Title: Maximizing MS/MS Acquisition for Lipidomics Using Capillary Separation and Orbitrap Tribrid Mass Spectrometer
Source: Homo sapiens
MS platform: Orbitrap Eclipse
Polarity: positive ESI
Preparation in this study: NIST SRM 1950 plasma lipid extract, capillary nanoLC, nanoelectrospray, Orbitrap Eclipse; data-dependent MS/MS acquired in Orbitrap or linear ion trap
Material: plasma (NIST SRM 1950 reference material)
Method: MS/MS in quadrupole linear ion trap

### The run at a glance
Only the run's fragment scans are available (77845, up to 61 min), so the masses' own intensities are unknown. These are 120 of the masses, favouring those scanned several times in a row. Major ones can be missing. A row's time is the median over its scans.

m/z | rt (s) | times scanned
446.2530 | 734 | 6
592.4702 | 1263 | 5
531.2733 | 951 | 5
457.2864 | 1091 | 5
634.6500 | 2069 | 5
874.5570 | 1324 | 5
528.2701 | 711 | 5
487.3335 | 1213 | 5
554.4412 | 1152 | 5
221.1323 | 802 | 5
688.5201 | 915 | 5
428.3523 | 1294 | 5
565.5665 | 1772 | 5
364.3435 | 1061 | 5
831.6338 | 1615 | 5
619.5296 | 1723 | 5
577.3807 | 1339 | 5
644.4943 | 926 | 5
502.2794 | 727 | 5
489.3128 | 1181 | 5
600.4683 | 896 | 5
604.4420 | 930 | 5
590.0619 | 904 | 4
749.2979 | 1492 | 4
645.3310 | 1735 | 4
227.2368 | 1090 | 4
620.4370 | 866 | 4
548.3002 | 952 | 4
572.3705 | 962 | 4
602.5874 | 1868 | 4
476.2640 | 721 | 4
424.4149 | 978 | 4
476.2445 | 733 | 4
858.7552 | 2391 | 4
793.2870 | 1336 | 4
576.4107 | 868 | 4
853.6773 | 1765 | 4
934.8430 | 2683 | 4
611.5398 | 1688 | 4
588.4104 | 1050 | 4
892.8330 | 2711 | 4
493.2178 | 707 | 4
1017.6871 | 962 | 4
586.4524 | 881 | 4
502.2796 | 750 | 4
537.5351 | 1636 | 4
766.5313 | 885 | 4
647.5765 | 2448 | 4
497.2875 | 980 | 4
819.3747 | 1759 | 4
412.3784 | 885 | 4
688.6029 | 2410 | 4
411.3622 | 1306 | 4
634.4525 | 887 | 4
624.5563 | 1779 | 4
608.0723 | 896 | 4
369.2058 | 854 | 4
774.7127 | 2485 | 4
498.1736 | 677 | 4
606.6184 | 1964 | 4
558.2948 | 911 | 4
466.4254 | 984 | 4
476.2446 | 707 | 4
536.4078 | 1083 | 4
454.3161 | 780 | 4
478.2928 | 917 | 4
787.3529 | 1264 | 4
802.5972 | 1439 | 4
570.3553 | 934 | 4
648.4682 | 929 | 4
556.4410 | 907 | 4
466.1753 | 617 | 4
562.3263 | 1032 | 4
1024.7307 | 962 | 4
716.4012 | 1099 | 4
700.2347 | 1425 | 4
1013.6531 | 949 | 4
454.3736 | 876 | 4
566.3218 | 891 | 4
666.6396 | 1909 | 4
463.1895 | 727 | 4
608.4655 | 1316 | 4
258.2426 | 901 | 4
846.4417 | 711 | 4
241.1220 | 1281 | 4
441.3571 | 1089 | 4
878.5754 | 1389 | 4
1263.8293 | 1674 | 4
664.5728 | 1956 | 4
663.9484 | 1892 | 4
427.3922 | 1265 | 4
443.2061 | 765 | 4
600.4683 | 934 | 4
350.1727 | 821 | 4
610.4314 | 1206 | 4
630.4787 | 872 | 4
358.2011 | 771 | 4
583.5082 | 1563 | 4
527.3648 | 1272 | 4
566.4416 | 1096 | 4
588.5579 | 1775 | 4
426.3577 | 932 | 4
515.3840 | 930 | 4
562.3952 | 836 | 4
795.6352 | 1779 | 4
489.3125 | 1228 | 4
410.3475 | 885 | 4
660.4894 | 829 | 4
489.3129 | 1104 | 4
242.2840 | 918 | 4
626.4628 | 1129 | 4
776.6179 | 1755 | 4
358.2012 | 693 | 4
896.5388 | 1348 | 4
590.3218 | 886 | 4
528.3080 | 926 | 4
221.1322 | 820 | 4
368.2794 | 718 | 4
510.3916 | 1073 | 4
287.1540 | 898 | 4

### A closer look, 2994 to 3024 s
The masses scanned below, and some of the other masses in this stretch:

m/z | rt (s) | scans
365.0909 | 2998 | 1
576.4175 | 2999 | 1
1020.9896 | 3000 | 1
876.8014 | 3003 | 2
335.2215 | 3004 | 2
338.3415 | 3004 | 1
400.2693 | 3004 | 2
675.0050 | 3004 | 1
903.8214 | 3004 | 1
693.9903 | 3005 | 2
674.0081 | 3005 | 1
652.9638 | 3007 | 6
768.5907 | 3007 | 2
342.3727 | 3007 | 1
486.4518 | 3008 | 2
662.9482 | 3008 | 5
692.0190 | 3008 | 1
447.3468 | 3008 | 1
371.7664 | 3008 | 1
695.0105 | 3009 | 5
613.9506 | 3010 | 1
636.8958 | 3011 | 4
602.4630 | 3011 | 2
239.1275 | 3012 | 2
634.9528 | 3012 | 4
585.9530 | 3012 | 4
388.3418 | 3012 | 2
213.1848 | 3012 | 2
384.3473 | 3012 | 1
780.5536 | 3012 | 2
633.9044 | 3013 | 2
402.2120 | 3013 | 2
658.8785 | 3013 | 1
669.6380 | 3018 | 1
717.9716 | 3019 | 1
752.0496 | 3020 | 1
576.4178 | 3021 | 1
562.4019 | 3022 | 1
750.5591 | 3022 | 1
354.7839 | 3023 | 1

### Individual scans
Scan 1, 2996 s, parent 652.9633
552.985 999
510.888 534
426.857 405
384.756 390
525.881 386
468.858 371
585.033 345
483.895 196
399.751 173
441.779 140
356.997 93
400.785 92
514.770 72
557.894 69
Likely inorganic or metal-containing ion. (p = 0.65)

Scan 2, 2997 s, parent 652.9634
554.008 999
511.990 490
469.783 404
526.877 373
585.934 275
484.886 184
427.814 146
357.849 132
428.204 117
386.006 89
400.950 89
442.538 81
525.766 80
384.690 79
Likely inorganic or metal-containing ion. (p = 0.65)

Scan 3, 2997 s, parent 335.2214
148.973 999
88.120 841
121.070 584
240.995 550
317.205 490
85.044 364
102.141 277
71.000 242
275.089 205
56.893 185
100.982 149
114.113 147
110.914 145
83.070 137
Best ion formula, uncertain: C20H31O4+.

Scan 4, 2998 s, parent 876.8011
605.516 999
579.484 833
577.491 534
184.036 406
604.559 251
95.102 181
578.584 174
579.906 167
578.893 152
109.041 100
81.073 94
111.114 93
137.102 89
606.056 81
Best ion formula, uncertain: C55H106NO6+.

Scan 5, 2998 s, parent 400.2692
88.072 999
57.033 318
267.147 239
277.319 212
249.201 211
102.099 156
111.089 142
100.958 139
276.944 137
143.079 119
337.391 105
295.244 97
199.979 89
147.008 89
Best ion formula, uncertain: C21H38NO6+.

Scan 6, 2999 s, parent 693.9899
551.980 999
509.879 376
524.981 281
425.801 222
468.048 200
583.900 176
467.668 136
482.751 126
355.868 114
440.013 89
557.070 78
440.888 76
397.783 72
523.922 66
Likely inorganic or metal-containing ion. (p = 0.65)

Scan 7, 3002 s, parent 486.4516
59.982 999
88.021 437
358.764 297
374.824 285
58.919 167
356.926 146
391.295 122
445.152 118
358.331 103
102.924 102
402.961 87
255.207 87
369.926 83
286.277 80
Best ion formula, uncertain: C29H60NO4+. Some main peaks are unassigned, so the spectrum may be mixed.

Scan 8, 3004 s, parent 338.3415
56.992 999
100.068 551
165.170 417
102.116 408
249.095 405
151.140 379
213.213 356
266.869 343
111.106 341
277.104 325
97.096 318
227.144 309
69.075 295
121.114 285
Best ion formula, uncertain: C22H44NO+. The call may need more than this one scan. Some main peaks are unassigned, so the spectrum may be mixed.

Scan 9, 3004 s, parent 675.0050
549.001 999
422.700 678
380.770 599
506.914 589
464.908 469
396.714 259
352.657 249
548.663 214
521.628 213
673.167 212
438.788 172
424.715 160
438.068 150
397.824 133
Likely inorganic or metal-containing ion. (p = 0.65)

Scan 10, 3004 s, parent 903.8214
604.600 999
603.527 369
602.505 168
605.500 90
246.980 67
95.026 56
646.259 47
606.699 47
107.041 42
Best ion formula, uncertain: C57H108NO6+. What was isolated is the M+1 isotope of that ion. (p = 0.72)

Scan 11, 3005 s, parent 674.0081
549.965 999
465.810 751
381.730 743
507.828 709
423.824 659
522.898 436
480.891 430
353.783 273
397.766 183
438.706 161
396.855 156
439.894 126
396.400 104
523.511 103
Likely inorganic or metal-containing ion. (p = 0.65)

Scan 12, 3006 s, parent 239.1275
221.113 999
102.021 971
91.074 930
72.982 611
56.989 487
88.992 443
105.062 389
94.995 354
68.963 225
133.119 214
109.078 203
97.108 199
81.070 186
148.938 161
No formula scored well. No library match.

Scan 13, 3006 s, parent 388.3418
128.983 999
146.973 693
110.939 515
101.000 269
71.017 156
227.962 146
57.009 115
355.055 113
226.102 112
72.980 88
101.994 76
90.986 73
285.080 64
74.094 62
Best ion formula, uncertain: C22H46NO4+. A better scan would help confirm this. Some main peaks are unassigned, so the spectrum may be mixed.

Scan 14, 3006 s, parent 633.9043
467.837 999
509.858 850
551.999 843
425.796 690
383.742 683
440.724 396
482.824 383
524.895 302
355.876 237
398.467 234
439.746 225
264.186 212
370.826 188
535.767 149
Likely inorganic or metal-containing ion. (p = 0.65)

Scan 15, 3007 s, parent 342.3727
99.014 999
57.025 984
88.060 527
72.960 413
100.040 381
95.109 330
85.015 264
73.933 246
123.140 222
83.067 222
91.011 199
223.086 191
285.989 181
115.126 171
No formula scored well. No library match.

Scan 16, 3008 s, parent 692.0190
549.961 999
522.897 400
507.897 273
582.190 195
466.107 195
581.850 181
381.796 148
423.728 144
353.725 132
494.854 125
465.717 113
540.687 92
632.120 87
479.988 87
Likely inorganic or metal-containing ion. (p = 0.65)

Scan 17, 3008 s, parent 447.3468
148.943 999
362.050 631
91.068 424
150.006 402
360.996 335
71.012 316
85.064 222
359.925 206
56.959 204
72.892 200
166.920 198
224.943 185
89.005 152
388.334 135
Best ion formula, uncertain: C28H47O4+. Some main peaks are unassigned, so the spectrum may be mixed.

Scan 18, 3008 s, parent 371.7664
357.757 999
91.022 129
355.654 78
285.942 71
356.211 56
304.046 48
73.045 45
Likely inorganic or metal-containing ion. (p = 0.65)

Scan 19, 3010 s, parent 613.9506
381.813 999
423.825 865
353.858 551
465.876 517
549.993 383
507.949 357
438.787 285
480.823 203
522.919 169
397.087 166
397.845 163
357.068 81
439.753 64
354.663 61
Likely inorganic or metal-containing ion. (p = 0.65)

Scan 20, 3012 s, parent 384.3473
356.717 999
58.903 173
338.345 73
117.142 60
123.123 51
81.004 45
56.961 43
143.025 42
Best ion formula, uncertain: C23H46NO3+. Some main peaks are unassigned, so the spectrum may be mixed.

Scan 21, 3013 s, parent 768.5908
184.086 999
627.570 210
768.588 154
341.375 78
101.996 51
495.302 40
Precursor loses C2H8NO4P to 627.570. Best ion formula, uncertain: C44H83NO7P+. (p = 0.57)

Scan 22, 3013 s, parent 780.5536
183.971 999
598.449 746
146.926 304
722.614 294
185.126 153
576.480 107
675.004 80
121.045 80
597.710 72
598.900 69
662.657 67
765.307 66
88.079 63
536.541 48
Best ion formula, uncertain: C44H79NO8P+. Some main peaks are unassigned, so the spectrum may be mixed.

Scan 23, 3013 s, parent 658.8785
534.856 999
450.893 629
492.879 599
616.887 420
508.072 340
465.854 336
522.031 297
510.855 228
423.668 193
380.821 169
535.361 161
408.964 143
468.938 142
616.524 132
Likely inorganic or metal-containing ion. (p = 0.65)

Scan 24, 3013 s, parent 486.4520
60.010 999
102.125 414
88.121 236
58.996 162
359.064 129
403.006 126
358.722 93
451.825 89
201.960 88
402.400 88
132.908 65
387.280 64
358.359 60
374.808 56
Best ion formula, uncertain: C29H60NO4+. Some main peaks are unassigned, so the spectrum may be mixed.

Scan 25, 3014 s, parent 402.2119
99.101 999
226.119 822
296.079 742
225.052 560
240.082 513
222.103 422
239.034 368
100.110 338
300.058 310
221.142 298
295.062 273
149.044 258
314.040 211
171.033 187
Likely siloxane background ion. A better scan would help confirm this. (p = 0.93)

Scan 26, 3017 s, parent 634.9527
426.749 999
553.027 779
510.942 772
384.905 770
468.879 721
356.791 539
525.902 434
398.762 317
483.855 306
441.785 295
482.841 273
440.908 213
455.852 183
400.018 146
Likely inorganic or metal-containing ion. (p = 0.65)

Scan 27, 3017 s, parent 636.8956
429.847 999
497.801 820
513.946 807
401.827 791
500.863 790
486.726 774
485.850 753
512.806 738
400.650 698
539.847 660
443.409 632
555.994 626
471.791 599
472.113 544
Likely inorganic or metal-containing ion. (p = 0.65)

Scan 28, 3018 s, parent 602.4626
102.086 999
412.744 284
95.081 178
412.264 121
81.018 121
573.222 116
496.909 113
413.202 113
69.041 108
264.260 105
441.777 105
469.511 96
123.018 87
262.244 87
No formula scored well. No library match.

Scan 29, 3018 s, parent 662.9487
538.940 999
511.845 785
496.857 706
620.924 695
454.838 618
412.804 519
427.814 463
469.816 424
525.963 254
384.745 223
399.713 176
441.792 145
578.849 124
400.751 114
Likely inorganic or metal-containing ion. (p = 0.65)

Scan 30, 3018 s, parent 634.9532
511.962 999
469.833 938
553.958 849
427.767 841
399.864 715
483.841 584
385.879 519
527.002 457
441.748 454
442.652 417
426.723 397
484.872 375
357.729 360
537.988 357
Likely inorganic or metal-containing ion. (p = 0.65)

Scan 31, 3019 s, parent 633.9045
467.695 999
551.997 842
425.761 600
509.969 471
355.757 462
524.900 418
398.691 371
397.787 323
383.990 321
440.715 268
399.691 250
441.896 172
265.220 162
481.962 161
Likely inorganic or metal-containing ion. (p = 0.65)

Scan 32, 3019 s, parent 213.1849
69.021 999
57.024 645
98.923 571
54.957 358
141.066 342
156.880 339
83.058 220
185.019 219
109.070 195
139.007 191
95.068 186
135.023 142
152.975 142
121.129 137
Best ion formula, uncertain: C13H25O2+. Some main peaks are unassigned, so the spectrum may be mixed.

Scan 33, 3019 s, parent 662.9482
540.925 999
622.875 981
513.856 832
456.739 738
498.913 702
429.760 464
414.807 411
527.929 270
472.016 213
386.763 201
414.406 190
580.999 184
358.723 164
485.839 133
Likely inorganic or metal-containing ion. (p = 0.65)

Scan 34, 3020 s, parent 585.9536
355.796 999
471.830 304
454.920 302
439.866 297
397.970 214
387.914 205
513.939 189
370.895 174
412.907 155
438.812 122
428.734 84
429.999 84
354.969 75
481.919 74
Likely inorganic or metal-containing ion. (p = 0.65)

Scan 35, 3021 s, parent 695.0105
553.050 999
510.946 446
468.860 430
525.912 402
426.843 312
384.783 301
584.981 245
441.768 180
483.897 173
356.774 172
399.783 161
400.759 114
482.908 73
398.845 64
Likely inorganic or metal-containing ion. (p = 0.65)

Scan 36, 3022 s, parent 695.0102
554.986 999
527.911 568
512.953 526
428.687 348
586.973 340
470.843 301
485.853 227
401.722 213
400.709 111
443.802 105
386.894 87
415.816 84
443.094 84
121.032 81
Likely inorganic or metal-containing ion. (p = 0.65)

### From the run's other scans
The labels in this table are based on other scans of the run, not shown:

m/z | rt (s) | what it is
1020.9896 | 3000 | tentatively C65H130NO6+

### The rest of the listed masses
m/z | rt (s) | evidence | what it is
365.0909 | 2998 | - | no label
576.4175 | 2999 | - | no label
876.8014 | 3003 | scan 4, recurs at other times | tentatively C55H106NO6+ (perhaps background, or a peak's tail)
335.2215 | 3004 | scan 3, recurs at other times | tentatively C20H31O4+ (perhaps background, or a peak's tail)
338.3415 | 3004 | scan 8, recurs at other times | tentatively C22H44NO+ (the spectrum may be mixed) (perhaps background, or a peak's tail)
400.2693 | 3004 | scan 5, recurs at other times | tentatively C21H38NO6+ (perhaps background, or a peak's tail)
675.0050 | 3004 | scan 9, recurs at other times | probably an inorganic or metal-containing ion (perhaps background, or a peak's tail)
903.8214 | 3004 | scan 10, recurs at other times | perhaps an isotope peak of C57H108NO6+ (perhaps background, or a peak's tail)
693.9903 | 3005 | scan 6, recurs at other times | probably an inorganic or metal-containing ion (perhaps background, or a peak's tail)
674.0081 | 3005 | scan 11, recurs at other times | probably an inorganic or metal-containing ion (perhaps background, or a peak's tail)
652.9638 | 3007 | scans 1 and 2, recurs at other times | probably an inorganic or metal-containing ion (perhaps background, or a peak's tail)
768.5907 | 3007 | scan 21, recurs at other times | tentatively C44H83NO7P+ (perhaps background, or a peak's tail)
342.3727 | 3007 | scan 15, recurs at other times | no label (perhaps background, or a peak's tail)
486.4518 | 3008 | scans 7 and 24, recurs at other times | tentatively C29H60NO4+ (the spectrum may be mixed) (perhaps background, or a peak's tail)
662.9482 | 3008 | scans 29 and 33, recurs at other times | probably an inorganic or metal-containing ion (perhaps background, or a peak's tail)
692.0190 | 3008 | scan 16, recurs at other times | probably an inorganic or metal-containing ion (perhaps background, or a peak's tail)
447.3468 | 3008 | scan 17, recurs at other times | tentatively C28H47O4+ (the spectrum may be mixed) (perhaps background, or a peak's tail)
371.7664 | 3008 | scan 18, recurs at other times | probably an inorganic or metal-containing ion (perhaps background, or a peak's tail)
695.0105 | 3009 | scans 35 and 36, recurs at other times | probably an inorganic or metal-containing ion (perhaps background, or a peak's tail)
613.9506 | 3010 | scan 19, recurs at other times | probably an inorganic or metal-containing ion (perhaps background, or a peak's tail)
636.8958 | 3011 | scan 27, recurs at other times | probably an inorganic or metal-containing ion (perhaps background, or a peak's tail)
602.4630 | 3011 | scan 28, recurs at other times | no label (perhaps background, or a peak's tail)
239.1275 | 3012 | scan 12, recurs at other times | no label (perhaps background, or a peak's tail)
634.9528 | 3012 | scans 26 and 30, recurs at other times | probably an inorganic or metal-containing ion (perhaps background, or a peak's tail)
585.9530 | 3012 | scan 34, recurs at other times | probably an inorganic or metal-containing ion (perhaps background, or a peak's tail)
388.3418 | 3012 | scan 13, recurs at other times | tentatively C22H46NO4+ (the spectrum may be mixed) (perhaps background, or a peak's tail)
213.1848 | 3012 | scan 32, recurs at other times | tentatively C13H25O2+ (the spectrum may be mixed) (perhaps background, or a peak's tail)
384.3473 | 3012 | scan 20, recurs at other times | tentatively C23H46NO3+ (the spectrum may be mixed) (perhaps background, or a peak's tail)
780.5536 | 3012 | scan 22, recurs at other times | tentatively C44H79NO8P+ (the spectrum may be mixed) (perhaps background, or a peak's tail)
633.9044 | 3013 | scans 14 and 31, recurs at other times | probably an inorganic or metal-containing ion (perhaps background, or a peak's tail)
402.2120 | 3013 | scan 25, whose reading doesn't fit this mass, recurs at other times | no label (perhaps background, or a peak's tail)
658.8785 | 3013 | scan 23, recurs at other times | probably an inorganic or metal-containing ion (perhaps background, or a peak's tail)
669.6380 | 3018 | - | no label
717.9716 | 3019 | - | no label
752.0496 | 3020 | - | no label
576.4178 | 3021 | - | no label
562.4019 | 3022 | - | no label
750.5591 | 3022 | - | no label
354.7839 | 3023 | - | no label